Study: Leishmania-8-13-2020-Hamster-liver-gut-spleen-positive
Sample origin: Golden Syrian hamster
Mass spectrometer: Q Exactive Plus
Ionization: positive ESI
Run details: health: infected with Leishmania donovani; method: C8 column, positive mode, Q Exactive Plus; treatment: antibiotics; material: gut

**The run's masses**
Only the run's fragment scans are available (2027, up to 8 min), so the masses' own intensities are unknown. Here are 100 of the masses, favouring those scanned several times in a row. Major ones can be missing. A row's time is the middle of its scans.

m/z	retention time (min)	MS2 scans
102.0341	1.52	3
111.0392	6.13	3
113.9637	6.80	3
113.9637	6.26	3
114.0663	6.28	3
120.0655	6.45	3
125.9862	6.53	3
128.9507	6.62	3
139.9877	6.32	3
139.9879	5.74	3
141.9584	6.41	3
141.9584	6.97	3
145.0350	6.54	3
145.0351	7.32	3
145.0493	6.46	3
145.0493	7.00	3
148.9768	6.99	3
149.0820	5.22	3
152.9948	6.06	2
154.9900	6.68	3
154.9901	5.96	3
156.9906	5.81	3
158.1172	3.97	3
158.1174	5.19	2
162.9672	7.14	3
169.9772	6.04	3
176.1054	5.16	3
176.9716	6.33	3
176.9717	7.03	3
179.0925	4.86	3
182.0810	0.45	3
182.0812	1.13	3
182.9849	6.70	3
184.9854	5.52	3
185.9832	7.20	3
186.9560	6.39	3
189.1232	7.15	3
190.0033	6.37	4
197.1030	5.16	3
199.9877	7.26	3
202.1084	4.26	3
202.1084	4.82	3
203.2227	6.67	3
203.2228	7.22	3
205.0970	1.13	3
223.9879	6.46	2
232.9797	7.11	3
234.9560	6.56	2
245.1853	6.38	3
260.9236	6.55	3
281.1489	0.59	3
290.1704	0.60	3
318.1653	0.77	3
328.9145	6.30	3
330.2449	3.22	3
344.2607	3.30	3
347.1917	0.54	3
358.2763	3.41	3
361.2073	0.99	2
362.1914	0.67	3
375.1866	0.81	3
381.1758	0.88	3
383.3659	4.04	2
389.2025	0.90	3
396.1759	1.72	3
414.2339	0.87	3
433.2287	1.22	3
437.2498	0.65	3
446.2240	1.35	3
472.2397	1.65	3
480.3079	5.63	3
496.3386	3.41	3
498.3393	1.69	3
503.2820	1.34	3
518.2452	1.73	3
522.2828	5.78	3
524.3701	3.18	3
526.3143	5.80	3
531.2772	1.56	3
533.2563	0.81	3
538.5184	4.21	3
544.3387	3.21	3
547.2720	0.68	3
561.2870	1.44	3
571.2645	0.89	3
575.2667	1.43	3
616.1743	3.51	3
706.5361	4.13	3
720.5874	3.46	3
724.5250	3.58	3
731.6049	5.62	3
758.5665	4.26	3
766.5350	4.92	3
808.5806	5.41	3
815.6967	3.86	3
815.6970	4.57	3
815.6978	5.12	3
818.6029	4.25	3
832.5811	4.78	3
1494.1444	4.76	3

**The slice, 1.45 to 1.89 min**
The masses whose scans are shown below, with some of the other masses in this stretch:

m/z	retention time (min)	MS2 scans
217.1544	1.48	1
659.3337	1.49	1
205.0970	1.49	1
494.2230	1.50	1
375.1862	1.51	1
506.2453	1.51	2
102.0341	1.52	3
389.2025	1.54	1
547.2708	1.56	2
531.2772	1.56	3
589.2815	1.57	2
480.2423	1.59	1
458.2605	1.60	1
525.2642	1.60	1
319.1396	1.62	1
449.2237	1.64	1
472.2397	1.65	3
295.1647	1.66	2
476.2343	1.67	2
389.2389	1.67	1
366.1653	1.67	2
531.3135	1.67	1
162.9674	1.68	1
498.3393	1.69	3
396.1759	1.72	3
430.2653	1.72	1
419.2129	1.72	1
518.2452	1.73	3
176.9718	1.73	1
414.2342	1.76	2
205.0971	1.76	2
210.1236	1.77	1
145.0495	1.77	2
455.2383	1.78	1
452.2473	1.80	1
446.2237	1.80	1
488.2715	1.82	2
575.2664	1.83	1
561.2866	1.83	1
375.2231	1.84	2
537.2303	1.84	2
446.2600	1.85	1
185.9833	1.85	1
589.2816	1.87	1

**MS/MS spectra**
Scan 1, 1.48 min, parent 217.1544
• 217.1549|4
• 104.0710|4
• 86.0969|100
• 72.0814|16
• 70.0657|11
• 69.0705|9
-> C10H21N2O3+; most likely C10H20N2O3 as [M+H]+. No structure assigned.
Peaks: 217.1549: C10H21N2O3+ (precursor) | 86.0969: C5H12N+ loss of C5H9NO3 | 72.0814: C4H10N+ loss of C6H11NO3 | 70.0657: C4H8N+ loss of C6H13NO3 | 69.0705: C5H9+ loss of C5H12N2O3

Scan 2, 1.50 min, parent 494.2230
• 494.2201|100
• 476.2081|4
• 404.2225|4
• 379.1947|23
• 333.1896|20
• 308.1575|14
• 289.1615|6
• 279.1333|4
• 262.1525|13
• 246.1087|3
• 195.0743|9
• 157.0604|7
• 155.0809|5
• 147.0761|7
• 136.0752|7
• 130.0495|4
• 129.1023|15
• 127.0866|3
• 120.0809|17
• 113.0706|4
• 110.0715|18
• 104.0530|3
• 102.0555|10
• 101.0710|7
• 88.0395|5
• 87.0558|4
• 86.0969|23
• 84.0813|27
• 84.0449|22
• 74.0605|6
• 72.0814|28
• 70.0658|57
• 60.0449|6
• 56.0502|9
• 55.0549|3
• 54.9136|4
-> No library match. No confident formula. Fragments with one fitting formula: 147.0761 C5H11N2O3+, 130.0495 C5H8NO3+, 120.0809 C8H10N+, 113.0706 C5H9N2O+, 110.0715 C5H8N3+, 102.0555 C4H8NO2+, 101.0710 C4H9N2O+, 88.0395 C3H6NO2+, 87.0558 C3H7N2O+, 86.0969 C5H12N+, 84.0813 C5H10N+, 84.0449 C4H6NO+, 74.0605 C3H8NO+, 72.0814 C4H10N+, 70.0658 C4H8N+, 60.0449 C2H6NO+, 56.0502 C3H6N+, 55.0549 C4H7+. Often a marker: 120.0809 (phenylalanine immonium), 110.0715 (histidine immonium), 86.0969 (leucine or isoleucine immonium); isomers are possible.

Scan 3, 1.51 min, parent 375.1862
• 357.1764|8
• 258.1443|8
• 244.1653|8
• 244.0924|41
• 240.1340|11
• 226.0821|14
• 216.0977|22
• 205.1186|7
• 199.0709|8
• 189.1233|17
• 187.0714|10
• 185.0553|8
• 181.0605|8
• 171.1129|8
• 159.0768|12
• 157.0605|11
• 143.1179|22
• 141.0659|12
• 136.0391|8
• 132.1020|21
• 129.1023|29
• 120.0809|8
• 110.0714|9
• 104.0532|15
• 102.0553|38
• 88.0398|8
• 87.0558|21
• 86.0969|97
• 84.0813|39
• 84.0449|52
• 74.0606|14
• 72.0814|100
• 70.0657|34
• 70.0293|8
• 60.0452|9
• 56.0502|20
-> Tentatively Asn-Glu-Ile, CCC(C)C(NC(=O)C(CCC(=O)O)NC(=O)C(N)CC(N)=O)C(=O)O or a related isomer (C15H26N4O7, [M+H]+).
Candidates for C15H26N4O7 [M+H]+, with the chance of each: Asn-Glu-Ile, CCC(C)C(NC(=O)C(CCC(=O)O)NC(=O)C(N)CC(N)=O)C(=O)O, p=0.34 | Asn-Glu-Leu, CC(C)CC(NC(=O)C(CCC(=O)O)NC(=O)C(N)CC(N)=O)C(=O)O, p=0.03 | not listed, p=0.63
Peaks: 357.1764: C15H25N4O6+ loss of H2O | 244.1653: C11H22N3O3+ loss of C4H5NO4 | 244.0924: C9H14N3O5+ loss of C6H13NO2 | 240.1340: C11H18N3O3+ loss of C4H9NO4 | 226.0821: C9H12N3O4+ loss of C6H15NO3 | 216.0977: C8H14N3O4+ loss of C7H13NO3 | 205.1186: C8H17N2O4+ loss of C7H10N2O3 | 189.1233: C8H17N2O3+ loss of C7H10N2O4 | 187.0714: C7H11N2O4+ loss of C8H16N2O3 | 185.0553: C7H9N2O4+ loss of C8H18N2O3 | 181.0605: C8H9N2O3+ loss of C7H18N2O4 | 171.1129: C8H15N2O2+ | 159.0768: C6H11N2O3+ | 157.0605: C6H9N2O3+ | 143.1179: C7H15N2O+ | 141.0659: C6H9N2O2+ | 136.0391: C7H6NO2+ | 132.1020: C6H14NO2+ | 129.1023: C6H13N2O+ | 120.0809: C8H10N+ | 110.0714: C5H8N3+ | 102.0553: C4H8NO2+ | 88.0398: C3H6NO2+ | 87.0558: C3H7N2O+ | 86.0969: C5H12N+ | 84.0813: C5H10N+ | 84.0449: C4H6NO+ | 74.0606: C3H8NO+ | 72.0814: C4H10N+ | 70.0657: C4H8N+ | 70.0293: C3H4NO+ | 60.0452: C2H6NO+ | 56.0502: C3H6N+

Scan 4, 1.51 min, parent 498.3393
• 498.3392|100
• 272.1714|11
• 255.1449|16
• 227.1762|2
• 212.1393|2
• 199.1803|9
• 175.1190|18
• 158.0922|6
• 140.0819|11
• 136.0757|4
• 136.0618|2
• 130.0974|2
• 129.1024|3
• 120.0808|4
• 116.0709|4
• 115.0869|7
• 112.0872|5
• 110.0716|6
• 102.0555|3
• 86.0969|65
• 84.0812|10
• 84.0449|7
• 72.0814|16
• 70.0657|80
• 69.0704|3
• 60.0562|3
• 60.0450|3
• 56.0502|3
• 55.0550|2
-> Composition C23H44N7O5+; not identified further.
Peaks: 498.3392: C23H44N7O5+ (precursor) | 272.1714: C11H22N5O3+ | 199.1803: C11H23N2O+ | 175.1190: C6H15N4O2+ | 158.0922: C6H12N3O2+ | 140.0819: C6H10N3O+ | 136.0757: C8H10NO+ | 129.1024: C6H13N2O+ | 120.0808: C8H10N+ | 116.0709: C5H10NO2+ | 115.0869: C5H11N2O+ | 112.0872: C5H10N3+ | 110.0716: C5H8N3+ | 86.0969: C5H12N+ | 84.0812: C5H10N+ | 84.0449: C4H6NO+ | 72.0814: C4H10N+ | 70.0657: C4H8N+ | 69.0704: C5H9+

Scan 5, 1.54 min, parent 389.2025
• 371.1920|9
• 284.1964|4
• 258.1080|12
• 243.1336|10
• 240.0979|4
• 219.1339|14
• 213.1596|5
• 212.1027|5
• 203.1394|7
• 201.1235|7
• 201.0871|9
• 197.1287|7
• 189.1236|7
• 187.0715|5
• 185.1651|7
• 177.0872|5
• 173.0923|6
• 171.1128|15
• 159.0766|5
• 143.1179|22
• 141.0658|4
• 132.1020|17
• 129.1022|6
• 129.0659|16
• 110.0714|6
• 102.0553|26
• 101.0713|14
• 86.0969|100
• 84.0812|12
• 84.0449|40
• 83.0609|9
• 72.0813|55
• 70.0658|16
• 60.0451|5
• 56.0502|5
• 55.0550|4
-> C16H29N4O7+; most likely C16H28N4O7 as [M+H]+. No structure assigned.
Peaks: 371.1920: C16H27N4O6+ loss of H2O | 284.1964: C14H26N3O3+ loss of C2H3NO4 | 258.1080: C10H16N3O5+ loss of C6H13NO2 | 243.1336: C11H19N2O4+ loss of C5H10N2O3 | 240.0979: C10H14N3O4+ loss of C6H15NO3 | 219.1339: C9H19N2O4+ loss of C7H10N2O3 | 213.1596: C11H21N2O2+ loss of C5H8N2O5 | 212.1027: C9H14N3O3+ loss of C7H15NO4 | 203.1394: C9H19N2O3+ loss of C7H10N2O4 | 201.1235: C9H17N2O3+ loss of C7H12N2O4 | 201.0871: C8H13N2O4+ loss of C8H16N2O3 | 197.1287: C10H17N2O2+ loss of C6H12N2O5 | 189.1236: C8H17N2O3+ | 187.0715: C7H11N2O4+ | 185.1651: C10H21N2O+ | 177.0872: C6H13N2O4+ | 173.0923: C7H13N2O3+ | 171.1128: C8H15N2O2+ | 159.0766: C6H11N2O3+ | 143.1179: C7H15N2O+ | 141.0658: C6H9N2O2+ | 132.1020: C6H14NO2+ | 129.1022: C6H13N2O+ | 129.0659: C5H9N2O2+ | 110.0714: C5H8N3+ | 102.0553: C4H8NO2+ | 101.0713: C4H9N2O+ | 86.0969: C5H12N+ | 84.0812: C5H10N+ | 84.0449: C4H6NO+ | 83.0609: C4H7N2+ | 72.0813: C4H10N+ | 70.0658: C4H8N+ | 60.0451: C2H6NO+ | 56.0502: C3H6N+ | 55.0550: C4H7+

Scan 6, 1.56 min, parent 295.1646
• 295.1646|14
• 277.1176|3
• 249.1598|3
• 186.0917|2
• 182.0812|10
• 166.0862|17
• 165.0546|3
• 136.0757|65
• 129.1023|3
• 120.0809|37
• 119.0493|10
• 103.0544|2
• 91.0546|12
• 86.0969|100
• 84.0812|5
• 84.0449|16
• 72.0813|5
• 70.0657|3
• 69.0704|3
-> C15H22N2O4, [M+H]+: H-Tyr-Leu-OH or an isomer (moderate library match). CC(C)CC(NC(=O)C(N)Cc1ccc(O)cc1)C(=O)O The spectrum does not separate it from Ile-Tyr (CCC(C)C(N)C(=O)NC(Cc1ccc(O)cc1)C(=O)O).
Peaks: 295.1646: C15H23N2O4+ (precursor) | 249.1598: C14H21N2O2+ loss of CH2O2 | 166.0862: C9H12NO2+ loss of C6H11NO2 | 136.0757: C8H10NO+ loss of C7H13NO3 | 129.1023: C6H13N2O+ loss of C9H10O3 | 120.0809: C8H10N+ loss of C7H13NO4 | 119.0493: C8H7O+ loss of C7H16N2O3 | 91.0546: C7H7+ | 86.0969: C5H12N+ | 84.0812: C5H10N+ | 84.0449: C4H6NO+ | 72.0813: C4H10N+ | 70.0657: C4H8N+

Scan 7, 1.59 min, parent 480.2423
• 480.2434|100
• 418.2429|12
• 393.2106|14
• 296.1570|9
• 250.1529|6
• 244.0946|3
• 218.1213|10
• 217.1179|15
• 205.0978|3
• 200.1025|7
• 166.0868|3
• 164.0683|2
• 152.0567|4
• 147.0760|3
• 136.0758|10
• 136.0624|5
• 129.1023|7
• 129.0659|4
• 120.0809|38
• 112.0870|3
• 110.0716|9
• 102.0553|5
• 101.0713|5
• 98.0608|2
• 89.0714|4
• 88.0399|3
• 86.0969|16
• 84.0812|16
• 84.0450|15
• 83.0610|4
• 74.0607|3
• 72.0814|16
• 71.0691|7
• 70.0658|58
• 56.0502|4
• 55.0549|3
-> C20H35N5NaO7+; most likely C20H35N5O7 as [M+Na]+. No structure assigned. Another ion of the same compound would help confirm this.
Peaks: 480.2434: C20H35N5NaO7+ (precursor) | 418.2429: C19H33N5NaO4+ loss of CH2O3 | 393.2106: C17H30N4NaO5+ loss of C3H5NO2 | 296.1570: C9H22N5O6+ loss of C11H13NaO | 205.0978: C11H13N2O2+ | 166.0868: C9H12NO2+ | 164.0683: C7H11NNaO2+ | 147.0760: C5H11N2O3+ | 136.0758: C8H10NO+ | 136.0624: C5H6N5+ | 129.1023: C6H13N2O+ | 129.0659: C5H9N2O2+ | 120.0809: C8H10N+ | 112.0870: C5H10N3+ | 110.0716: C5H8N3+ | 102.0553: C4H8NO2+ | 101.0713: C4H9N2O+ | 98.0608: C5H8NO+ | 89.0714: C3H9N2O+ | 88.0399: C3H6NO2+ | 86.0969: C5H12N+ | 84.0812: C5H10N+ | 84.0450: C4H6NO+ | 83.0610: C4H7N2+ | 74.0607: C3H8NO+ | 72.0814: C4H10N+ | 70.0658: C4H8N+ | 56.0502: C3H6N+ | 55.0549: C4H7+

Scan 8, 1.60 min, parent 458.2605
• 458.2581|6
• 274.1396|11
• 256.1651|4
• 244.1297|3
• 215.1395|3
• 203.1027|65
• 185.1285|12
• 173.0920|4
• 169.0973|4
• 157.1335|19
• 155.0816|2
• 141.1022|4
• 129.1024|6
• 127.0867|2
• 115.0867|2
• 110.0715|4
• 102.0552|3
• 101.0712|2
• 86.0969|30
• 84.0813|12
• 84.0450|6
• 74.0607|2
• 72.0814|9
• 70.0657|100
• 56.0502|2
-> Elutes with scan 7, and together they fit one molecule, C20H35N5O7, as [M+Na]+ there and [M+H]+ here. Tentatively CC(C)CC(NC(=O)C(C)NC(=O)C1CCCN1C(=O)C(N)CO)C(=O)NC(C)C(=O)O or a related isomer (C20H35N5O7, [M+H]+). Class: Polypeptides.
Peaks: 458.2581: C20H36N5O7+ (precursor) | 274.1396: C11H20N3O5+ loss of C9H16N2O2 | 203.1027: C8H15N2O4+ | 185.1285: C9H17N2O2+ | 157.1335: C8H17N2O+ | 129.1024: C6H13N2O+ | 86.0969: C5H12N+ | 84.0813: C5H10N+ | 84.0450: C4H6NO+ | 72.0814: C4H10N+ | 70.0657: C4H8N+

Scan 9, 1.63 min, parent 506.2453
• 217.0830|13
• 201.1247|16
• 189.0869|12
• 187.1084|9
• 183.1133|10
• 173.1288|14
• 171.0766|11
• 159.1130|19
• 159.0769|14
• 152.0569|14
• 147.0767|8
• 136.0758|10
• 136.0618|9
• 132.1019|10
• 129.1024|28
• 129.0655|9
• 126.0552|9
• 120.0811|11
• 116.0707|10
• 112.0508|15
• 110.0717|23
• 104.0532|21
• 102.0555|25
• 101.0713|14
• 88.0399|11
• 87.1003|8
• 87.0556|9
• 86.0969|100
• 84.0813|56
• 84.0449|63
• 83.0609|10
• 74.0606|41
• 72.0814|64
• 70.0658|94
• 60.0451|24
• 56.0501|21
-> Best ion formula, uncertain: C20H36N5O10+.
Peaks: 217.0830: C8H13N2O5+ | 201.1247: C9H17N2O3+ | 189.0869: C7H13N2O4+ | 187.1084: C8H15N2O3+ | 183.1133: C9H15N2O2+ | 173.1288: C8H17N2O2+ | 171.0766: C7H11N2O3+ | 159.1130: C7H15N2O2+ | 159.0769: C6H11N2O3+ | 152.0569: C5H6N5O+ | 147.0767: C5H11N2O3+ | 136.0758: C8H10NO+ | 132.1019: C6H14NO2+ | 129.1024: C6H13N2O+ | 129.0655: C5H9N2O2+ | 126.0552: C6H8NO2+ | 120.0811: C8H10N+ | 116.0707: C5H10NO2+ | 112.0508: C4H6N3O+ | 110.0717: C5H8N3+ | 102.0555: C4H8NO2+ | 101.0713: C4H9N2O+ | 88.0399: C3H6NO2+ | 87.0556: C3H7N2O+ | 86.0969: C5H12N+ | 84.0813: C5H10N+ | 84.0449: C4H6NO+ | 83.0609: C4H7N2+ | 74.0606: C3H8NO+ | 72.0814: C4H10N+ | 70.0658: C4H8N+ | 60.0451: C2H6NO+ | 56.0501: C3H6N+

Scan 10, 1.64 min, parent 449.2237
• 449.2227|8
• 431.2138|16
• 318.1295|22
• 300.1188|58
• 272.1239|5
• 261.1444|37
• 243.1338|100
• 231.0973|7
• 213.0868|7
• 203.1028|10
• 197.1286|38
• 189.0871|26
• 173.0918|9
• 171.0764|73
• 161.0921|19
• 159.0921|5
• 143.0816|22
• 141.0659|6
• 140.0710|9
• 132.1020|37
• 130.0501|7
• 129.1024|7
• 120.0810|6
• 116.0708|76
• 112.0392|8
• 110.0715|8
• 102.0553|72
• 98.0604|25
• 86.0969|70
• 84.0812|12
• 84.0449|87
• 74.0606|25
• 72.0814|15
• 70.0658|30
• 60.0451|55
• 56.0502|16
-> C18H33N4O9+; most likely C18H32N4O9 as [M+H]+. No structure assigned.
Candidates for C18H32N4O9 [M+H]+, with the chance of each: CC(C)CC(NC(=O)C(CCC(=O)O)NC(=O)C(NC(=O)C(N)CO)C(C)O)C(=O)O (in silico), p=0.12 | CCC(C)C(NC(=O)C(CCC(=O)O)NC(=O)C(NC(=O)C(N)CO)C(C)O)C(=O)O (in silico), p=0.03 | not listed, p=0.85
Peaks: 449.2227: C18H33N4O9+ (precursor) | 431.2138: C18H31N4O8+ loss of H2O | 318.1295: C12H20N3O7+ loss of C6H13NO2 | 300.1188: C12H18N3O6+ loss of C6H15NO3 | 272.1239: C11H18N3O5+ loss of C7H15NO4 | 261.1444: C11H21N2O5+ loss of C7H12N2O4 | 243.1338: C11H19N2O4+ | 231.0973: C9H15N2O5+ | 213.0868: C9H13N2O4+ | 203.1028: C8H15N2O4+ | 197.1286: C10H17N2O2+ | 189.0871: C7H13N2O4+ | 173.0918: C7H13N2O3+ | 171.0764: C7H11N2O3+ | 161.0921: C6H13N2O3+ | 159.0921: C10H11N2+ | 143.0816: C6H11N2O2+ | 141.0659: C6H9N2O2+ | 140.0710: C7H10NO2+ | 132.1020: C6H14NO2+ | 130.0501: C5H8NO3+ | 129.1024: C6H13N2O+ | 120.0810: C8H10N+ | 116.0708: C5H10NO2+ | 112.0392: C5H6NO2+ | 110.0715: C5H8N3+ | 102.0553: C4H8NO2+ | 98.0604: C5H8NO+ | 86.0969: C5H12N+ | 84.0812: C5H10N+ | 84.0449: C4H6NO+ | 74.0606: C3H8NO+ | 72.0814: C4H10N+ | 70.0658: C4H8N+ | 60.0451: C2H6NO+ | 56.0502: C3H6N+

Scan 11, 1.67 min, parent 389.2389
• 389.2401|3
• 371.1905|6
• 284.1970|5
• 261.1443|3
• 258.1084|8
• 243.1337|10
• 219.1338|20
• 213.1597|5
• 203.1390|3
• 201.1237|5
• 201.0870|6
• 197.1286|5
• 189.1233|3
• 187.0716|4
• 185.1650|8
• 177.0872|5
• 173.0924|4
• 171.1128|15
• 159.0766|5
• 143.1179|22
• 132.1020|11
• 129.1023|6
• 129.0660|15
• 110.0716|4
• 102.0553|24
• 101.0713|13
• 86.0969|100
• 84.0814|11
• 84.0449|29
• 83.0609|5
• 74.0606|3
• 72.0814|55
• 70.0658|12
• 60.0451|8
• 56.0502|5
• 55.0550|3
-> C17H33N4O6+; most likely C17H32N4O6 as [M+H]+. No structure assigned. Class: Polypeptides. A better scan would help confirm this.
Peaks: 389.2401: C17H33N4O6+ (precursor) | 284.1970: C14H26N3O3+ loss of C3H7NO3 | 258.1084: C10H16N3O5+ loss of C7H17NO | 243.1337: C11H19N2O4+ loss of C6H14N2O2 | 219.1338: C9H19N2O4+ loss of C8H14N2O2 | 213.1597: C11H21N2O2+ loss of C6H12N2O4 | 201.1237: C9H17N2O3+ loss of C8H16N2O3 | 201.0870: C8H13N2O4+ loss of C9H20N2O2 | 197.1286: C10H17N2O2+ loss of C7H16N2O4 | 187.0716: C7H11N2O4+ | 185.1650: C10H21N2O+ | 177.0872: C6H13N2O4+ | 173.0924: C7H13N2O3+ | 171.1128: C8H15N2O2+ | 159.0766: C6H11N2O3+ | 143.1179: C7H15N2O+ | 132.1020: C6H14NO2+ | 129.1023: C6H13N2O+ | 129.0660: C5H9N2O2+ | 110.0716: C5H8N3+ | 102.0553: C4H8NO2+ | 101.0713: C4H9N2O+ | 86.0969: C5H12N+ | 84.0814: C5H10N+ | 84.0449: C4H6NO+ | 83.0609: C4H7N2+ | 72.0814: C4H10N+ | 70.0658: C4H8N+ | 60.0451: C2H6NO+ | 56.0502: C3H6N+

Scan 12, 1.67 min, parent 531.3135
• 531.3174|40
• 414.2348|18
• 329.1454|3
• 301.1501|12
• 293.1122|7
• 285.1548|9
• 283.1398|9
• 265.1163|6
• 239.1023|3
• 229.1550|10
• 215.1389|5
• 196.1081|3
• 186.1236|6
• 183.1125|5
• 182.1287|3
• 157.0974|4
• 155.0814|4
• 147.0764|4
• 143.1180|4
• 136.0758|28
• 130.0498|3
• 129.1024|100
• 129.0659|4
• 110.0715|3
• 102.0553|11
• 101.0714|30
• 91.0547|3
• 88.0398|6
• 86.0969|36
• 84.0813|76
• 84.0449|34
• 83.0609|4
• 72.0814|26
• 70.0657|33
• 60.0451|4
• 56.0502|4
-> C23H43N6O8+; most likely C23H42N6O8 as [M+H]+. No structure assigned.
Peaks: 531.3174: C23H43N6O8+ (precursor) | 414.2348: C18H32N5O6+ loss of C5H11NO2 | 301.1501: C12H21N4O5+ | 285.1548: C11H25O8+ | 229.1550: C11H21N2O3+ | 215.1389: C10H19N2O3+ | 186.1236: C8H16N3O2+ | 183.1125: C9H15N2O2+ | 155.0814: C7H11N2O2+ | 143.1180: C7H15N2O+ | 136.0758: C8H10NO+ | 129.1024: C6H13N2O+ | 102.0553: C4H8NO2+ | 101.0714: C4H9N2O+ | 88.0398: C3H6NO2+ | 86.0969: C5H12N+ | 84.0813: C5H10N+ | 84.0449: C4H6NO+ | 72.0814: C4H10N+ | 70.0657: C4H8N+ | 56.0502: C3H6N+

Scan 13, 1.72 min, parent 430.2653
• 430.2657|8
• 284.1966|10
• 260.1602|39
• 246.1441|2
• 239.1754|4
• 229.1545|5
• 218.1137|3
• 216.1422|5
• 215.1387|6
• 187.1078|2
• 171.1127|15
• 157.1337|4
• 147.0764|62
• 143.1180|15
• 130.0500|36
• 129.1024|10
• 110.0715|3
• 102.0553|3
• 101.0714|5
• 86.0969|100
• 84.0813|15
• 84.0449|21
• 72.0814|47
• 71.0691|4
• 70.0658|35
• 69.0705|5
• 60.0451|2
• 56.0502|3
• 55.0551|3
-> C19H36N5O6+; most likely C19H35N5O6 as [M+H]+. No structure assigned.
Peaks: 430.2657: C19H36N5O6+ (precursor) | 284.1966: C14H26N3O3+ loss of C5H10N2O3 | 260.1602: C11H22N3O4+ loss of C8H14N2O2 | 229.1545: C11H21N2O3+ | 171.1127: C8H15N2O2+ | 157.1337: C8H17N2O+ | 147.0764: C5H11N2O3+ | 143.1180: C7H15N2O+ | 130.0500: C5H8NO3+ | 129.1024: C6H13N2O+ | 101.0714: C4H9N2O+ | 86.0969: C5H12N+ | 84.0813: C5H10N+ | 84.0449: C4H6NO+ | 72.0814: C4H10N+ | 70.0658: C4H8N+ | 69.0705: C5H9+

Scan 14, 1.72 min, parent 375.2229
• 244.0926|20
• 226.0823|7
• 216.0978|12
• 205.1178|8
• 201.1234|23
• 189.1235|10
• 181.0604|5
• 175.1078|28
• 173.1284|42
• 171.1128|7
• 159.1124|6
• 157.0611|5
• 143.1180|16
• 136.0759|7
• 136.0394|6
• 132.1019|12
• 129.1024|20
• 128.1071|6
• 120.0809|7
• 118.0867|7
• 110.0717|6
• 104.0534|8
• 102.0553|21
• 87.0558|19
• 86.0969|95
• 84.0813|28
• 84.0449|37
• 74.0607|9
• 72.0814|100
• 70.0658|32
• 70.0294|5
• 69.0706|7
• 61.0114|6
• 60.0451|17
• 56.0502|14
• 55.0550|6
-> C16H31N4O6+; most likely C16H30N4O6 as [M+H]+. No structure assigned.
Peaks: 244.0926: C9H14N3O5+ loss of C7H17NO | 216.0978: C8H14N3O4+ loss of C8H17NO2 | 201.1234: C9H17N2O3+ loss of C7H14N2O3 | 189.1235: C8H17N2O3+ loss of C8H14N2O3 | 181.0604: C8H9N2O3+ | 175.1078: C7H15N2O3+ | 173.1284: C8H17N2O2+ | 171.1128: C8H15N2O2+ | 159.1124: C7H15N2O2+ | 157.0611: C6H9N2O3+ | 143.1180: C7H15N2O+ | 136.0759: C8H10NO+ | 136.0394: C7H6NO2+ | 132.1019: C6H14NO2+ | 129.1024: C6H13N2O+ | 128.1071: C7H14NO+ | 120.0809: C8H10N+ | 118.0867: C5H12NO2+ | 110.0717: C5H8N3+ | 102.0553: C4H8NO2+ | 87.0558: C3H7N2O+ | 86.0969: C5H12N+ | 84.0813: C5H10N+ | 84.0449: C4H6NO+ | 74.0607: C3H8NO+ | 72.0814: C4H10N+ | 70.0658: C4H8N+ | 70.0294: C3H4NO+ | 69.0706: C5H9+ | 60.0451: C2H6NO+ | 56.0502: C3H6N+ | 55.0550: C4H7+

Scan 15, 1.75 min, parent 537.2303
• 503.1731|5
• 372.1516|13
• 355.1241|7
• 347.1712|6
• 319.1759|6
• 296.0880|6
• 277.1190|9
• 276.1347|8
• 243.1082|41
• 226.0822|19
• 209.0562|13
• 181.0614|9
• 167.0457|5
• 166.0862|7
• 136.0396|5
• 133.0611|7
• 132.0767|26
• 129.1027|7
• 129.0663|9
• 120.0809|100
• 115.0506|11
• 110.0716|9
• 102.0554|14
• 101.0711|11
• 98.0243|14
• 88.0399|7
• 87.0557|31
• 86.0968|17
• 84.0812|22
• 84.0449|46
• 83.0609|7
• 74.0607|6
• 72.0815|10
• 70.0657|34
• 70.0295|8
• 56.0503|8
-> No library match. No confident formula. Fragments with one fitting formula: 129.1027 C6H13N2O+, 129.0663 C5H9N2O2+, 120.0809 C8H10N+, 115.0506 C4H7N2O2+, 110.0716 C5H8N3+, 102.0554 C4H8NO2+, 101.0711 C4H9N2O+, 98.0243 C4H4NO2+, 88.0399 C3H6NO2+, 87.0557 C3H7N2O+, 86.0968 C5H12N+, 84.0812 C5H10N+, 84.0449 C4H6NO+, 83.0609 C4H7N2+, 74.0607 C3H8NO+, 72.0815 C4H10N+, 70.0657 C4H8N+, 70.0295 C3H4NO+, 56.0503 C3H6N+. Often a marker: 120.0809 (phenylalanine immonium), 86.0968 (leucine or isoleucine immonium), 84.0812 (lysine or pipecolate immonium); isomers are possible.

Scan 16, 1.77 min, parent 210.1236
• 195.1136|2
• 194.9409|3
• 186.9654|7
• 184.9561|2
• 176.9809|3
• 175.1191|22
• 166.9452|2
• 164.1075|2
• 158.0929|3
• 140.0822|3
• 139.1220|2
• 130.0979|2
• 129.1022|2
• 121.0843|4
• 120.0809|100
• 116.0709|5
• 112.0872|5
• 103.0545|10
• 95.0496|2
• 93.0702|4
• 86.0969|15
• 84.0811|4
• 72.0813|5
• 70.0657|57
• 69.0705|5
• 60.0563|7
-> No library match. Ranked ion formulas (unconfirmed): C10H16N3O2+ 0.29. Fragments with one fitting formula: 120.0809 C8H10N+, 103.0545 C8H7+, 86.0969 C5H12N+, 72.0813 C4H10N+, 70.0657 C4H8N+. Often a marker: 120.0809 (phenylalanine immonium), 86.0969 (leucine or isoleucine immonium), 70.0657 (proline immonium); isomers are possible.

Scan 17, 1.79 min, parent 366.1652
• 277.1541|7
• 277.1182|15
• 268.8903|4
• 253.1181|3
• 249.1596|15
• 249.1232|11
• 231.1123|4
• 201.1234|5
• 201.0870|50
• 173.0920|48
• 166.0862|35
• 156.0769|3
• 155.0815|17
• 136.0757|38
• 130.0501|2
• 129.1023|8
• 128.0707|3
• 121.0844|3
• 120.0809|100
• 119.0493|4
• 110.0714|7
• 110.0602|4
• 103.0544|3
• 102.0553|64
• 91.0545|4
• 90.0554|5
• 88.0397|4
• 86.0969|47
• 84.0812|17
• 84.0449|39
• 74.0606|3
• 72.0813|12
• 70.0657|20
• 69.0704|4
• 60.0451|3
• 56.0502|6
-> Tentatively Glu-Ala-Phe, CC(NC(=O)C(N)CCC(=O)O)C(=O)NC(Cc1ccccc1)C(=O)O or a related isomer (C17H23N3O6, [M+H]+).
Candidates for C17H23N3O6 [M+H]+, with the chance of each: Glu-Ala-Phe, CC(NC(=O)C(N)CCC(=O)O)C(=O)NC(Cc1ccccc1)C(=O)O, p=0.42 | not listed, p=0.58
Peaks: 277.1182: C14H17N2O4+ loss of C3H7NO2 | 249.1596: C14H21N2O2+ loss of C3H3NO4 | 249.1232: C13H17N2O3+ loss of C4H7NO3 | 201.1234: C9H17N2O3+ loss of C8H7NO3 | 201.0870: C8H13N2O4+ loss of C9H11NO2 | 173.0920: C7H13N2O3+ loss of C10H11NO3 | 166.0862: C9H12NO2+ | 155.0815: C7H11N2O2+ | 136.0757: C8H10NO+ | 129.1023: C6H13N2O+ | 120.0809: C8H10N+ | 110.0714: C5H8N3+ | 110.0602: C6H8NO+ | 102.0553: C4H8NO2+ | 90.0554: C3H8NO2+ | 86.0969: C5H12N+ | 84.0812: C5H10N+ | 84.0449: C4H6NO+ | 72.0813: C4H10N+ | 70.0657: C4H8N+ | 56.0502: C3H6N+

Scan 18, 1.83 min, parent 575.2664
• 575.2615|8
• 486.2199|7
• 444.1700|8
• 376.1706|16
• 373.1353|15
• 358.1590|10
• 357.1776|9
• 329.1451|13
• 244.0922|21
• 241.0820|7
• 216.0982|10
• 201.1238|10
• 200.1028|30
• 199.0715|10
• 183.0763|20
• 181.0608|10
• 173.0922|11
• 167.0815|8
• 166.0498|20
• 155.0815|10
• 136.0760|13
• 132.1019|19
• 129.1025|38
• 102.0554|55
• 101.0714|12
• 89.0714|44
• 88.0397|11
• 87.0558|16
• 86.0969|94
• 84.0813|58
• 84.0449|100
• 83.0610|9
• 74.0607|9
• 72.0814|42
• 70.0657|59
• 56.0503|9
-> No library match. No confident formula. Fragments with one fitting formula: 173.0922 C7H13N2O3+, 136.0760 C8H10NO+, 102.0554 C4H8NO2+, 101.0714 C4H9N2O+, 89.0714 C3H9N2O+, 88.0397 C3H6NO2+, 87.0558 C3H7N2O+, 86.0969 C5H12N+, 84.0813 C5H10N+, 84.0449 C4H6NO+, 83.0610 C4H7N2+, 74.0607 C3H8NO+, 72.0814 C4H10N+, 70.0657 C4H8N+, 56.0503 C3H6N+. Often a marker: 86.0969 (leucine or isoleucine immonium), 84.0813 (lysine or pipecolate immonium), 84.0449 (glutamate or glutamine fragment); isomers are possible.

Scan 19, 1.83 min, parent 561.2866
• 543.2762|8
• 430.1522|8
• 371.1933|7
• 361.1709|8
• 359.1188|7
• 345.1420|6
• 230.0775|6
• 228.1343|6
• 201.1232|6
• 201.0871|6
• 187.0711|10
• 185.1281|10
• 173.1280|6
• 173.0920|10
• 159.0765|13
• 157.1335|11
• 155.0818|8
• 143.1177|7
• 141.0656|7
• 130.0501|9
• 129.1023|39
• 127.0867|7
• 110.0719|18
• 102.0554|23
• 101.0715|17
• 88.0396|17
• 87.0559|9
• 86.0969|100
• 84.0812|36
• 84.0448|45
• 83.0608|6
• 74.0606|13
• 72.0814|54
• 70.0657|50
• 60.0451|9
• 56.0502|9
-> Best ion formula, uncertain: C23H41N6O10+. Another ion of the same compound would help confirm this.
Peaks: 345.1420: C13H21N4O7+ | 230.0775: C8H12N3O5+ | 228.1343: C10H18N3O3+ | 201.1232: C9H17N2O3+ | 201.0871: C8H13N2O4+ | 187.0711: C7H11N2O4+ | 185.1281: C9H17N2O2+ | 173.0920: C7H13N2O3+ | 159.0765: C6H11N2O3+ | 157.1335: C8H17N2O+ | 155.0818: C7H11N2O2+ | 143.1177: C7H15N2O+ | 141.0656: C6H9N2O2+ | 130.0501: C5H8NO3+ | 129.1023: C6H13N2O+ | 127.0867: C6H11N2O+ | 110.0719: C5H8N3+ | 102.0554: C4H8NO2+ | 101.0715: C4H9N2O+ | 88.0396: C3H6NO2+ | 87.0559: C3H7N2O+ | 86.0969: C5H12N+ | 84.0812: C5H10N+ | 84.0448: C4H6NO+ | 83.0608: C4H7N2+ | 74.0606: C3H8NO+ | 72.0814: C4H10N+ | 70.0657: C4H8N+ | 60.0451: C2H6NO+ | 56.0502: C3H6N+

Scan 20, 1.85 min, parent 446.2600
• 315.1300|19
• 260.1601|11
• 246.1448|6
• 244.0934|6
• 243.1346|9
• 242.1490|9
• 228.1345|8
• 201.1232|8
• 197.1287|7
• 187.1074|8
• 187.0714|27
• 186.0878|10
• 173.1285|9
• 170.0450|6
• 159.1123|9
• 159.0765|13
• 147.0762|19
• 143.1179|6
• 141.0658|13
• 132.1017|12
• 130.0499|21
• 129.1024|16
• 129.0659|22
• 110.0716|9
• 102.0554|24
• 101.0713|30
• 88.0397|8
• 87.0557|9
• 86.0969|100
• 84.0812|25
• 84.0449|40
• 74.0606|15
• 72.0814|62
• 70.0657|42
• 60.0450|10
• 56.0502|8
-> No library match. Ranked ion formulas (unconfirmed): C19H36N5O7+ 0.15. Fragments with one fitting formula: 159.0765 C6H11N2O3+, 147.0762 C5H11N2O3+, 141.0658 C6H9N2O2+, 130.0499 C5H8NO3+, 129.0659 C5H9N2O2+, 110.0716 C5H8N3+, 102.0554 C4H8NO2+, 101.0713 C4H9N2O+, 88.0397 C3H6NO2+, 87.0557 C3H7N2O+, 86.0969 C5H12N+, 84.0812 C5H10N+, 84.0449 C4H6NO+, 74.0606 C3H8NO+, 72.0814 C4H10N+, 70.0657 C4H8N+, 60.0450 C2H6NO+, 56.0502 C3H6N+. Often a marker: 86.0969 (leucine or isoleucine immonium), 84.0812 (lysine or pipecolate immonium), 84.0449 (glutamate or glutamine fragment); isomers are possible.

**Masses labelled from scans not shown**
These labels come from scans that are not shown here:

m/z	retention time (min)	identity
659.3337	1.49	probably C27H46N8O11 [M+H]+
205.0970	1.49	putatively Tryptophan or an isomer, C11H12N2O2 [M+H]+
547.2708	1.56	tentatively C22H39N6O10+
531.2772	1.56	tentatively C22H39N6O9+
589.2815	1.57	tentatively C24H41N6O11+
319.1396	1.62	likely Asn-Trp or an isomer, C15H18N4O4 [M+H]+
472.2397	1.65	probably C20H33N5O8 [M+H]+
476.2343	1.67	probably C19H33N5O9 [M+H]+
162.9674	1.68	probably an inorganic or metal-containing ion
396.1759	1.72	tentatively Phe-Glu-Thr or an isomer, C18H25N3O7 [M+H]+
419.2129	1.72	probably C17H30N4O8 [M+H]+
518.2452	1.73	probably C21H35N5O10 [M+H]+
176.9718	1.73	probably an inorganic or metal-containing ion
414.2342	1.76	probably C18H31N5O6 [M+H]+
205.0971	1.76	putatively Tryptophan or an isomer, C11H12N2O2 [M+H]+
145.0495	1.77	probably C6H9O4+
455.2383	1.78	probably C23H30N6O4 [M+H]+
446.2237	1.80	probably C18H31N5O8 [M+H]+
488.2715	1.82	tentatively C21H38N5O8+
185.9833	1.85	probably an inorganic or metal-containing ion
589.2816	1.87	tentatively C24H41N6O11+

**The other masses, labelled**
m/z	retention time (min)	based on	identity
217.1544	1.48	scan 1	probably C10H20N2O3 [M+H]+
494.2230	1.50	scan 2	unassigned
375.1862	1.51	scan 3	tentatively Asn-Glu-Ile or an isomer, C15H26N4O7 [M+H]+
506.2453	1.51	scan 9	tentatively C20H36N5O10+
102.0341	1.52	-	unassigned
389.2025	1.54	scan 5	probably C16H28N4O7 [M+H]+
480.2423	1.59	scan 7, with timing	probably [M+Na]+ of the molecule that gives 458.2605 (C20H35N5O7)
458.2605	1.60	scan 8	tentatively CC(C)CC(NC(=O)C(C)NC(=O)C1CCCN1C(=O)C(N)CO)C(=O)NC(C)C(=O)O or an isomer, C20H35N5O7 [M+H]+
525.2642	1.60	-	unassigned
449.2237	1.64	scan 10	probably C18H32N4O9 [M+H]+
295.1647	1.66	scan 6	tentatively H-Tyr-Leu-OH or an isomer, C15H22N2O4 [M+H]+
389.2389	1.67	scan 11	probably C17H32N4O6 [M+H]+
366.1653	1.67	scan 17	tentatively Glu-Ala-Phe or an isomer, C17H23N3O6 [M+H]+
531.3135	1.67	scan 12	probably C23H42N6O8 [M+H]+
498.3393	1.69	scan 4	C23H44N7O5+
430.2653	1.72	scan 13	probably C19H35N5O6 [M+H]+
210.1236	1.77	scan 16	unassigned
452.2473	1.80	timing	probably [M+Na]+ of the molecule that gives 430.2653 (C19H35N5O6)
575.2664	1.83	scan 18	unassigned
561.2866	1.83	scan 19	tentatively C23H41N6O10+
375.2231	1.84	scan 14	probably C16H30N4O6 [M+H]+
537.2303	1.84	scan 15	unassigned
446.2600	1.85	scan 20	unassigned

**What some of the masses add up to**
- At 1.60 min, 2 masses probably come from one molecule, tentatively CC(C)CC(NC(=O)C(C)NC(=O)C1CCCN1C(=O)C(N)CO)C(=O)NC(C)C(=O)O or an isomer (C20H35N5O7): 458.2605 [M+H]+ and 480.2423 [M+Na]+.
- At 1.72 min, 2 masses probably come from one molecule, C19H35N5O6: 430.2653 [M+H]+ and 452.2473 [M+Na]+.